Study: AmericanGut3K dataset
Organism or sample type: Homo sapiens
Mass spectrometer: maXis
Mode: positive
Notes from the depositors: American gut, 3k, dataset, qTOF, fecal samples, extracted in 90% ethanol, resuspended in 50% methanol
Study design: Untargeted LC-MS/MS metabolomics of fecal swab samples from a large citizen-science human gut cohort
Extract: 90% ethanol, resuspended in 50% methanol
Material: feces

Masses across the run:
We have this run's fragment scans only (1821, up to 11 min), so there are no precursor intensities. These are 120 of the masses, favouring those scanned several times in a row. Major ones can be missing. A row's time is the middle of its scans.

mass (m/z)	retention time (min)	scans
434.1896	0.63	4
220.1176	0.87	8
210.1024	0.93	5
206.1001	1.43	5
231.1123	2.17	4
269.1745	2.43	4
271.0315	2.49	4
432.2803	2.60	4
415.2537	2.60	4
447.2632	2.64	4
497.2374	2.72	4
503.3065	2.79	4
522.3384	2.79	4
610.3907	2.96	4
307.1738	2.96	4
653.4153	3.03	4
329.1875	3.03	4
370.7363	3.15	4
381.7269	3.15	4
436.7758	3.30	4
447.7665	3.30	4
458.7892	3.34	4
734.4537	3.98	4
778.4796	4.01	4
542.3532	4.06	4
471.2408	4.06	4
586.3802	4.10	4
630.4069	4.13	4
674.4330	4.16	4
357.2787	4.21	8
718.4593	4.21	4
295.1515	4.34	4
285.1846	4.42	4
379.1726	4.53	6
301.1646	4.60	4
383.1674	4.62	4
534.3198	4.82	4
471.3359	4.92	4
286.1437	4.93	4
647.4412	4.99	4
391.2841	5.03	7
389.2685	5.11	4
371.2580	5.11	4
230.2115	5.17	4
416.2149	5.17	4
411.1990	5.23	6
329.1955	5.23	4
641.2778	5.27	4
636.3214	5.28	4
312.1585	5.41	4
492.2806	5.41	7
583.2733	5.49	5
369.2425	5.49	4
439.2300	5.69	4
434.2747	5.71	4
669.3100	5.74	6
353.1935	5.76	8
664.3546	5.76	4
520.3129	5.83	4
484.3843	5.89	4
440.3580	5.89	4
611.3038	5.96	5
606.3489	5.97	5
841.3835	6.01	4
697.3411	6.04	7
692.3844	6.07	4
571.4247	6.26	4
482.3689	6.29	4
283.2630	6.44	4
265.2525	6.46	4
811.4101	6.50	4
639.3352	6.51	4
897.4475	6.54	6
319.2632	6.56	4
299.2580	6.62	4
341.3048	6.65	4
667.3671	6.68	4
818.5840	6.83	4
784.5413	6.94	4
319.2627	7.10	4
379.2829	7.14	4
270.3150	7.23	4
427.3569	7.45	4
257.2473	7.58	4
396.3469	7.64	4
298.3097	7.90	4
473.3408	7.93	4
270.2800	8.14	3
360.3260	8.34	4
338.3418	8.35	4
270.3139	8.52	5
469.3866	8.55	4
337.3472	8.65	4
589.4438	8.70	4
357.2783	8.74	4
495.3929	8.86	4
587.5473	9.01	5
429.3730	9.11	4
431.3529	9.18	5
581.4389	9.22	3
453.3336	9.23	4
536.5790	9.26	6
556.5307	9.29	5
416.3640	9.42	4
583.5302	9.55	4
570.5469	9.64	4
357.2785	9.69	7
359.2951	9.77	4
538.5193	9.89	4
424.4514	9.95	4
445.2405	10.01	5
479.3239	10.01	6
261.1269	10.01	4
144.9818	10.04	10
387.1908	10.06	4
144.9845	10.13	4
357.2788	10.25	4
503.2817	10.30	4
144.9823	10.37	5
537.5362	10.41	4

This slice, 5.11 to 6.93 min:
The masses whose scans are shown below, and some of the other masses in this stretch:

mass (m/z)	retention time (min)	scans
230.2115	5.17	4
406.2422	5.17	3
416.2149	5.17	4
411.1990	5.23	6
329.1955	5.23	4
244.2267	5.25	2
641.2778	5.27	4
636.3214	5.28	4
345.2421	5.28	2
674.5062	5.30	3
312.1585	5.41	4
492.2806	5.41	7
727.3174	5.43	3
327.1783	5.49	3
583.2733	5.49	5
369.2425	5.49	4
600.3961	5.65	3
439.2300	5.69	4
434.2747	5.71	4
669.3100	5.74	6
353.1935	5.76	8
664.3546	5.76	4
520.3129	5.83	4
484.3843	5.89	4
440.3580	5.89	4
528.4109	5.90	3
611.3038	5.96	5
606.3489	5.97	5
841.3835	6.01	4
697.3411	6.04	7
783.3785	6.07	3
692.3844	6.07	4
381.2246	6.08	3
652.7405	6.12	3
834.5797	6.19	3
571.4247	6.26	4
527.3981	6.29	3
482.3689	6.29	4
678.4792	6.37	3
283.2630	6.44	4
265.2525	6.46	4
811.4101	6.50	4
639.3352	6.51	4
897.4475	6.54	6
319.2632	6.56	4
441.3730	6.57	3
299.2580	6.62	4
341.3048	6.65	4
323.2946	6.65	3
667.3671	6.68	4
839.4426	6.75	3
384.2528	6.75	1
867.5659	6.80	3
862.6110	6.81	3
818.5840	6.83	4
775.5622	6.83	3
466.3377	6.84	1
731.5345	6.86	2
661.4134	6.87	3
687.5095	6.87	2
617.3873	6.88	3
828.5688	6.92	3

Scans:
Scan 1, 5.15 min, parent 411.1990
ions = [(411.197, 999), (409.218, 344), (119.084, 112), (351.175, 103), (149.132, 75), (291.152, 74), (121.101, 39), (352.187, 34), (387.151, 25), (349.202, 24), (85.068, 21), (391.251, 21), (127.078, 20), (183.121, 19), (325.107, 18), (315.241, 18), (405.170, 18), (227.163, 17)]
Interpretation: Composition C19H32NaO8+; not identified further. A better scan would help confirm this.

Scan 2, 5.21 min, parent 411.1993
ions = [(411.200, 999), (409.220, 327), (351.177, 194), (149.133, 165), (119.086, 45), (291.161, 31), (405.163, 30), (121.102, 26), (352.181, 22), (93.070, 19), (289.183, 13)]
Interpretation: Ion C19H32NaO8+, likely [M+Na]+ of C19H32O8; structure open. Class: Carboxylic acids and derivatives.
Peak assignments:
- 93.070: C7H9+
- 119.086: C9H11+
- 121.102: C9H13+
- 149.133: C11H17+
- 351.177: C17H28NaO6+ (loss of C2H4O2)
- 411.200: C19H32NaO8+ precursor

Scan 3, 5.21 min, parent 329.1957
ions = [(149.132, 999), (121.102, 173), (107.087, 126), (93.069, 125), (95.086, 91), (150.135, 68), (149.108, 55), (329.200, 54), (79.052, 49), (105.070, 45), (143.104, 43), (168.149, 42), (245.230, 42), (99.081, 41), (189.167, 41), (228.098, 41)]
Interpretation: Ion C17H29O6+, likely [M+H]+ of C17H28O6; structure open. Class: Carboxylic acids and derivatives.
Peak assignments:
- 93.069: C7H9+
- 95.086: C7H11+
- 99.081: C6H11O+
- 105.070: C8H9+
- 121.102: C9H13+
- 149.132: C11H17+

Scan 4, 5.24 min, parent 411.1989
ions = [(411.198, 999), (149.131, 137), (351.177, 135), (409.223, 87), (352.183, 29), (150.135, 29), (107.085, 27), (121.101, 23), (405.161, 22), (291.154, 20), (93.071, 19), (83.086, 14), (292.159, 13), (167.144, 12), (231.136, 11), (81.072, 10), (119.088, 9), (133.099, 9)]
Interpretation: Tentative composition C19H32NaO8+. A better scan would help confirm this.

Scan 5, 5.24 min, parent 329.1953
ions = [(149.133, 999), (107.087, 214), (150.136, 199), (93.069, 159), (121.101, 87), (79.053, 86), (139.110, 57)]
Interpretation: Ion C17H29O6+, likely [M+H]+ of C17H28O6; structure open. A better scan would help confirm this.
Peak assignments:
- 93.069: C7H9+
- 121.101: C9H13+
- 149.133: C11H17+

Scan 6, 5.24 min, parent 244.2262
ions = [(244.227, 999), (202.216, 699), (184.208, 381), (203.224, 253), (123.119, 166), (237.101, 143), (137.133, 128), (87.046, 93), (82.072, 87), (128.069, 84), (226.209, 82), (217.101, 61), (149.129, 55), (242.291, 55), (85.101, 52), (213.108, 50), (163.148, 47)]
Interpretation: Composition C14H30NO2+; not identified further. A better scan would help confirm this.

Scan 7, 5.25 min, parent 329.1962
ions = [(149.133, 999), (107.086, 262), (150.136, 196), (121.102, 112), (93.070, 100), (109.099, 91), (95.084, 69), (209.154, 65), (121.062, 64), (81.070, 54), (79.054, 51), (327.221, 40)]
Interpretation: Ion C17H29O6+, likely [M+H]+ of C17H28O6; structure open. A better scan would help confirm this.
Peak assignments:
- 79.054: C6H7+
- 81.070: C6H9+
- 93.070: C7H9+
- 107.086: C8H11+
- 149.133: C11H17+
- 209.154: C13H21O2+

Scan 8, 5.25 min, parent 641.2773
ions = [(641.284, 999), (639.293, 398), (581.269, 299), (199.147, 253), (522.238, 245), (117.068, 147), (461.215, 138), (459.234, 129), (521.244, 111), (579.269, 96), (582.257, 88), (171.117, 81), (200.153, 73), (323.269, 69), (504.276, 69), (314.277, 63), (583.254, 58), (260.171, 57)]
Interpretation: Mass differences fit C6H12O6 to 461.215. Small ions: 171.117 C13H15+.

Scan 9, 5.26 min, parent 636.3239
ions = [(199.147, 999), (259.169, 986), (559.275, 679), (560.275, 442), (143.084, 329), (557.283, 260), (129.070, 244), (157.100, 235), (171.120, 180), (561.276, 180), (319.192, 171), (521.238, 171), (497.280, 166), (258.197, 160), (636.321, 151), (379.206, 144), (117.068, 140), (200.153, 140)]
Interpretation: Small ions: 129.070 C10H9+.

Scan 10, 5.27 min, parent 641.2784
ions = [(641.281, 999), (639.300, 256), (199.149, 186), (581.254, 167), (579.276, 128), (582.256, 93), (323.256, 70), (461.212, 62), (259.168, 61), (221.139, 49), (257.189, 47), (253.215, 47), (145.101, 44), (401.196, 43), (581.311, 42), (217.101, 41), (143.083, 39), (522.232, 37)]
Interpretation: Mass differences fit C2H4O2 to 581.254, C6H12O6 to 461.212. Small ions: 145.101 C11H13+.

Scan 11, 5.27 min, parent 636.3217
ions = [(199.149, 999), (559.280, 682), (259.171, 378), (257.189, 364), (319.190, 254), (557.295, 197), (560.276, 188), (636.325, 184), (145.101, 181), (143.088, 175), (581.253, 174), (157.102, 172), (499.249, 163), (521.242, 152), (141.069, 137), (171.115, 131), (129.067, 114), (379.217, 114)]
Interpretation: Small ions: 145.101 C11H13+, 141.069 C11H9+.

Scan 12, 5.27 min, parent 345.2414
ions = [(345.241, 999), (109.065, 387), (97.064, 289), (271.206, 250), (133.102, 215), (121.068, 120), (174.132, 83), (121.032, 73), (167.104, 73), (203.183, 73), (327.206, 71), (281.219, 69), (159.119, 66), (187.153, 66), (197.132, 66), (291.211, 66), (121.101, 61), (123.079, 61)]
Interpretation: Ion C22H33O3+, likely [M+H]+ of C22H32O3; structure open.

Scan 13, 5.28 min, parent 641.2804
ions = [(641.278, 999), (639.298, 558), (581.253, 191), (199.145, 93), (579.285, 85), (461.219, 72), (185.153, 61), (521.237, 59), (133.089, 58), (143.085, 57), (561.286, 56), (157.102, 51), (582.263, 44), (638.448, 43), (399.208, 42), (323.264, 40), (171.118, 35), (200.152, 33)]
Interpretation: Mass differences fit C6H12O6 to 461.219. Small ions: 143.085 C11H11+.

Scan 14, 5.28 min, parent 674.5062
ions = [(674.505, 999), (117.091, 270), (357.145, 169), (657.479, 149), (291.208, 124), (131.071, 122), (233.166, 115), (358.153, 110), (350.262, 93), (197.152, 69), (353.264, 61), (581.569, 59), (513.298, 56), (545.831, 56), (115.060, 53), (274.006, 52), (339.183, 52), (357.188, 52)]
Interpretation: Composition C33H72NO12+; not identified further. A better scan would help confirm this.

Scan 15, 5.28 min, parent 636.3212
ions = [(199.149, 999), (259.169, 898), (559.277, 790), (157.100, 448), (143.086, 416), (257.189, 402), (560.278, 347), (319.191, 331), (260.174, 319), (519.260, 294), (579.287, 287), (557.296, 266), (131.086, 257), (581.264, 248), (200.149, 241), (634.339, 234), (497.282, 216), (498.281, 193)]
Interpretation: Small ions: 157.100 C12H13+, 143.086 C11H11+, 131.086 C10H11+.

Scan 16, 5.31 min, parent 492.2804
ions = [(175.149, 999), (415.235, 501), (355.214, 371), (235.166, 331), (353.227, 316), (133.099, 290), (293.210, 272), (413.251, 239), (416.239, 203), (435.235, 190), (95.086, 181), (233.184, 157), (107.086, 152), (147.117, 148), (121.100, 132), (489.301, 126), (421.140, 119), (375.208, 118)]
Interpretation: Tentative composition C23H42NO10+. A better scan would help confirm this.
Peak assignments:
- 95.086: C7H11+
- 107.086: C8H11+
- 121.100: C9H13+
- 147.117: C11H15+
- 175.149: C13H19+
- 293.210: C18H29O3+
- 355.214: C22H29NO3+•
- 413.251: C22H37O7+ (loss of CH5NO3)

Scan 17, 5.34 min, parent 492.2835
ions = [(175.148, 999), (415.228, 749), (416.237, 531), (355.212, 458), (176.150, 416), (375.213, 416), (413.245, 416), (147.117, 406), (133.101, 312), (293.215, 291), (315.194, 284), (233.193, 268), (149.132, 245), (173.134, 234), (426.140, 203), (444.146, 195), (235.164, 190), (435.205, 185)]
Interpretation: Composition C23H42NO10+; not identified further. A better scan would help confirm this.

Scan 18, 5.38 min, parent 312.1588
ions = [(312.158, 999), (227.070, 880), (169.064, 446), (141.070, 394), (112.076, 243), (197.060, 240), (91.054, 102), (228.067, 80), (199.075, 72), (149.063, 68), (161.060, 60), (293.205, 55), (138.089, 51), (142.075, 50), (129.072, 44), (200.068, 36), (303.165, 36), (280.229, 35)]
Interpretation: [M+H]+ of C19H21NO3; best candidate, uncertain: Piperettine, O=C(C=CC=CC=Cc1ccc2c(c1)OCO2)N1CCCCC1. Class: Benzodioxoles.
Peak assignments:
- 91.054: C7H7+
- 112.076: C6H10NO+
- 141.070: C11H9+
- 161.060: C10H9O2+
- 169.064: C12H9O+
- 197.060: C13H9O2+
- 199.075: C13H11O2+
- 227.070: C14H11O3+ (loss of C5H11N)
- 312.158: C19H22NO3+ precursor
Possible structures for C19H21NO3 [M+H]+ (probability):
- Piperettine, O=C(C=CC=CC=Cc1ccc2c(c1)OCO2)N1CCCCC1: 0.50
- none of these: 0.50

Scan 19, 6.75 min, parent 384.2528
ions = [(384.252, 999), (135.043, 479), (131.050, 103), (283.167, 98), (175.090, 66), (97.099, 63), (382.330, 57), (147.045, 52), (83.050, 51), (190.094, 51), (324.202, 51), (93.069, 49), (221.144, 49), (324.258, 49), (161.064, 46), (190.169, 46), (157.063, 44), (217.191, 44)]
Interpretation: Composition C24H34NO3+; not identified further. Class: Benzodioxoles.
Peak assignments:
- 93.069: C7H9+
- 131.050: C9H7O+
- 135.043: C8H7O2+
- 147.045: C9H7O2+
- 283.167: C19H23O2+
- 384.252: C24H34NO3+ precursor

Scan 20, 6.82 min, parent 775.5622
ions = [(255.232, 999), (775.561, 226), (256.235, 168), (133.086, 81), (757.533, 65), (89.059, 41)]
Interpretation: Tentative composition C39H81O14+. The selected precursor is its M+2 isotope peak.

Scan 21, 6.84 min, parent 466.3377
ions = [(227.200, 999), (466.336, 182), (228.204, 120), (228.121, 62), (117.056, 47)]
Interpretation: [M+NH4]+ of C23H44O8; a weak lead is CCCCCCCCCCCC(=O)OCCOCCOCCOCCOCCC(=O)O or something close to it.
Peak assignments:
- 227.200: C14H27O2+
- 228.121: C11H18NO4+
- 466.336: C23H48NO8+ precursor

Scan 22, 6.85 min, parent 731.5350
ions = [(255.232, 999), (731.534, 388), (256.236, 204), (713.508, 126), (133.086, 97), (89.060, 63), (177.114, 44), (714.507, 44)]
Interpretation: Small ions: 89.060 C4H9O2+.

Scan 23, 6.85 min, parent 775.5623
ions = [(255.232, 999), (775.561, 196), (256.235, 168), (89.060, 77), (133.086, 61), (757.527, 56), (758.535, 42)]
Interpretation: Tentative composition C39H81O14+. The selected precursor is its M+2 isotope peak.

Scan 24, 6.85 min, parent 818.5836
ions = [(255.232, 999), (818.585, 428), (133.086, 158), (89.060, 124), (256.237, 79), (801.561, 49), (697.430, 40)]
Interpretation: [M+NH4]+ of C40H80O15; a weak lead is CCCCCCCCCCCCCC(=O)OCCOCCOCCOCCOCCOCCOCCOCCOCCOCCOCCOCCOCCO or something close to it. A better scan would help confirm this.
Peak assignments:
- 89.060: C4H9O2+
- 255.232: C16H31O2+
- 818.585: C40H84NO15+ precursor

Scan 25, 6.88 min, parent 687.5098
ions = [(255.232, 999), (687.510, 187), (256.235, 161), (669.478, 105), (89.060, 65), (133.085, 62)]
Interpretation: Tentative composition C35H73O12+. The selected precursor is its M+2 isotope peak.

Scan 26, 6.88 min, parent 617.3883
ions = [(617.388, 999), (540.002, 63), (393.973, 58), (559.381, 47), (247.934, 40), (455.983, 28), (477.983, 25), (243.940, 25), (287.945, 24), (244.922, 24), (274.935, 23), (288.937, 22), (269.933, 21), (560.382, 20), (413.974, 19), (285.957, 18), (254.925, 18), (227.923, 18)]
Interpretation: Tentative composition C30H58NaO11+. A better scan would help confirm this.

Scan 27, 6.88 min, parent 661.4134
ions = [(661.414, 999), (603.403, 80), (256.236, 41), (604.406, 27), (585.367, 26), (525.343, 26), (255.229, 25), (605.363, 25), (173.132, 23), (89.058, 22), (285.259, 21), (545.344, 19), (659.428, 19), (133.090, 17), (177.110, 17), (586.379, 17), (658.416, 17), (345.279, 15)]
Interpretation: Composition C32H62NaO12+; not identified further. A better scan would help confirm this.

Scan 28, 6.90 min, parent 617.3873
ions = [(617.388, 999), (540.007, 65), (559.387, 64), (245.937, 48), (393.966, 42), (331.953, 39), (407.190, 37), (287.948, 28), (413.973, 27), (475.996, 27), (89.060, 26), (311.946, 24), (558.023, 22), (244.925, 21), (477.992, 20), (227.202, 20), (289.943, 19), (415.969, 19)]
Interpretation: Tentative composition C30H58NaO11+. A better scan would help confirm this.

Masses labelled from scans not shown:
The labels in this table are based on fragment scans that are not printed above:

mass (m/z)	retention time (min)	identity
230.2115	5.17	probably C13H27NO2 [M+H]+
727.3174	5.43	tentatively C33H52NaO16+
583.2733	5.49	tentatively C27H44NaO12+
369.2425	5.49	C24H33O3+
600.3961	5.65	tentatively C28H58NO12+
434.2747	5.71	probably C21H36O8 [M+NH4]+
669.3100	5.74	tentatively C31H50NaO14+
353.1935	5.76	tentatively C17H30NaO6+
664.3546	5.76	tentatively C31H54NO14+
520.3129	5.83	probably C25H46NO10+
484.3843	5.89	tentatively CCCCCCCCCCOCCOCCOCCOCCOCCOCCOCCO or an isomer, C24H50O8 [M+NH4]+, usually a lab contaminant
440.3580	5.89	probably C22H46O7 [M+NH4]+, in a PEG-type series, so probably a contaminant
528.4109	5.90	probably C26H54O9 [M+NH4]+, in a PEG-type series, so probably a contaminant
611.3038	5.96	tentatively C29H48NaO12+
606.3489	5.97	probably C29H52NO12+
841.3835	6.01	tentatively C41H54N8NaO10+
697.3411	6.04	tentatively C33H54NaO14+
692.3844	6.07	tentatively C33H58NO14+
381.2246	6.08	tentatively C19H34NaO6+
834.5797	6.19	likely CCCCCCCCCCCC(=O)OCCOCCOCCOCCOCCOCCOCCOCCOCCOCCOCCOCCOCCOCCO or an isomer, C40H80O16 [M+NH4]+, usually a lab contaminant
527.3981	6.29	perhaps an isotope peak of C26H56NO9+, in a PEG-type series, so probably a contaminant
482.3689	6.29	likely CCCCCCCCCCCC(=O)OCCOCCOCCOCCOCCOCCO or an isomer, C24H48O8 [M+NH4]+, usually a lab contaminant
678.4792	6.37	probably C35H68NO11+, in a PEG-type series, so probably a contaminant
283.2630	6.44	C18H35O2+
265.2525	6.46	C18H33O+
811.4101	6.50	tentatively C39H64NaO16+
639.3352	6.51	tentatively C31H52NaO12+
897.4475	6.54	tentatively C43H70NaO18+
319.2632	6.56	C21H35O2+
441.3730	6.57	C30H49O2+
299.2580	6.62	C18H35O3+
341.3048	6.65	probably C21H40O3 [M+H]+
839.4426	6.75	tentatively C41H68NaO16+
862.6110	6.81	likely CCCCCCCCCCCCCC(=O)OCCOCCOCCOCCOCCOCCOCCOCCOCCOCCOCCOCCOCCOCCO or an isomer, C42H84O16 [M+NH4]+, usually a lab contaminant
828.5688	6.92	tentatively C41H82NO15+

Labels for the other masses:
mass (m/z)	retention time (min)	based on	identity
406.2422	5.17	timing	probably [M+NH4]+ of the molecule that gives 411.1990 (C19H32O8)
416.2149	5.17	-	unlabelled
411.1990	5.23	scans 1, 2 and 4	probably C19H32O8 [M+Na]+
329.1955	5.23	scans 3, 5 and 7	probably C17H28O6 [M+H]+
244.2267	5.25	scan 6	probably C14H30NO2+
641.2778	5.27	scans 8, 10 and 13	unlabelled
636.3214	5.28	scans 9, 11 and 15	unlabelled
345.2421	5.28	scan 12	probably C22H32O3 [M+H]+
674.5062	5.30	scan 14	probably C33H72NO12+
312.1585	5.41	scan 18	tentatively Piperettine, C19H21NO3 [M+H]+
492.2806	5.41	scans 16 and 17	tentatively C23H42NO10+
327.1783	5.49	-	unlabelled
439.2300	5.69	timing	probably [M+Na]+ of the molecule that gives 434.2747 (C21H36O8)
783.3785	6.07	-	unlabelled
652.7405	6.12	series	likely a PEG-type polymer or detergent, one of a series 44.026 Da apart in neutral mass
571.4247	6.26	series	likely a PEG-type polymer or detergent, one of a series 44.026 Da apart in neutral mass
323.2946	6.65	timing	probably [M+H-H2O]+ of the molecule that gives 341.3048 (C21H40O3)
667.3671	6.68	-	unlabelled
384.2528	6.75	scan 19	C24H34NO3+
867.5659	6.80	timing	probably [M+Na]+ of the molecule that gives 862.6110 (C42H84O16), usually a lab contaminant
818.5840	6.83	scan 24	tentatively CCCCCCCCCCCCCC(=O)OCCOCCOCCOCCOCCOCCOCCOCCOCCOCCOCCOCCOCCO or an isomer, C40H80O15 [M+NH4]+, usually a lab contaminant
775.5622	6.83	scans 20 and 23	perhaps an isotope peak of C39H81O14+
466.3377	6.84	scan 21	tentatively CCCCCCCCCCCC(=O)OCCOCCOCCOCCOCCC(=O)O or an isomer, C23H44O8 [M+NH4]+, usually a lab contaminant
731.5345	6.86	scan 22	unlabelled
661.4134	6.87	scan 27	probably C32H62NaO12+
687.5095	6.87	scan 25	perhaps an isotope peak of C35H73O12+
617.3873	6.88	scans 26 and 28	tentatively C30H58NaO11+

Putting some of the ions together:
- At 5.23 min, 2 masses probably come from one molecule, C19H32O8: 411.1990 [M+Na]+ and 406.2422 [M+NH4]+.
- At 5.71 min, 2 masses probably come from one molecule, C21H36O8: 434.2747 [M+NH4]+ and 439.2300 [M+Na]+.
- At 6.65 min, 2 masses probably come from one molecule, C21H40O3: 341.3048 [M+H]+ and 323.2946 [M+H-H2O]+.
- At 6.81 min, 2 masses probably come from one molecule, likely CCCCCCCCCCCCCC(=O)OCCOCCOCCOCCOCCOCCOCCOCCOCCOCCOCCOCCOCCOCCO or an isomer (C42H84O16), usually a lab contaminant: 862.6110 [M+NH4]+ and 867.5659 [M+Na]+.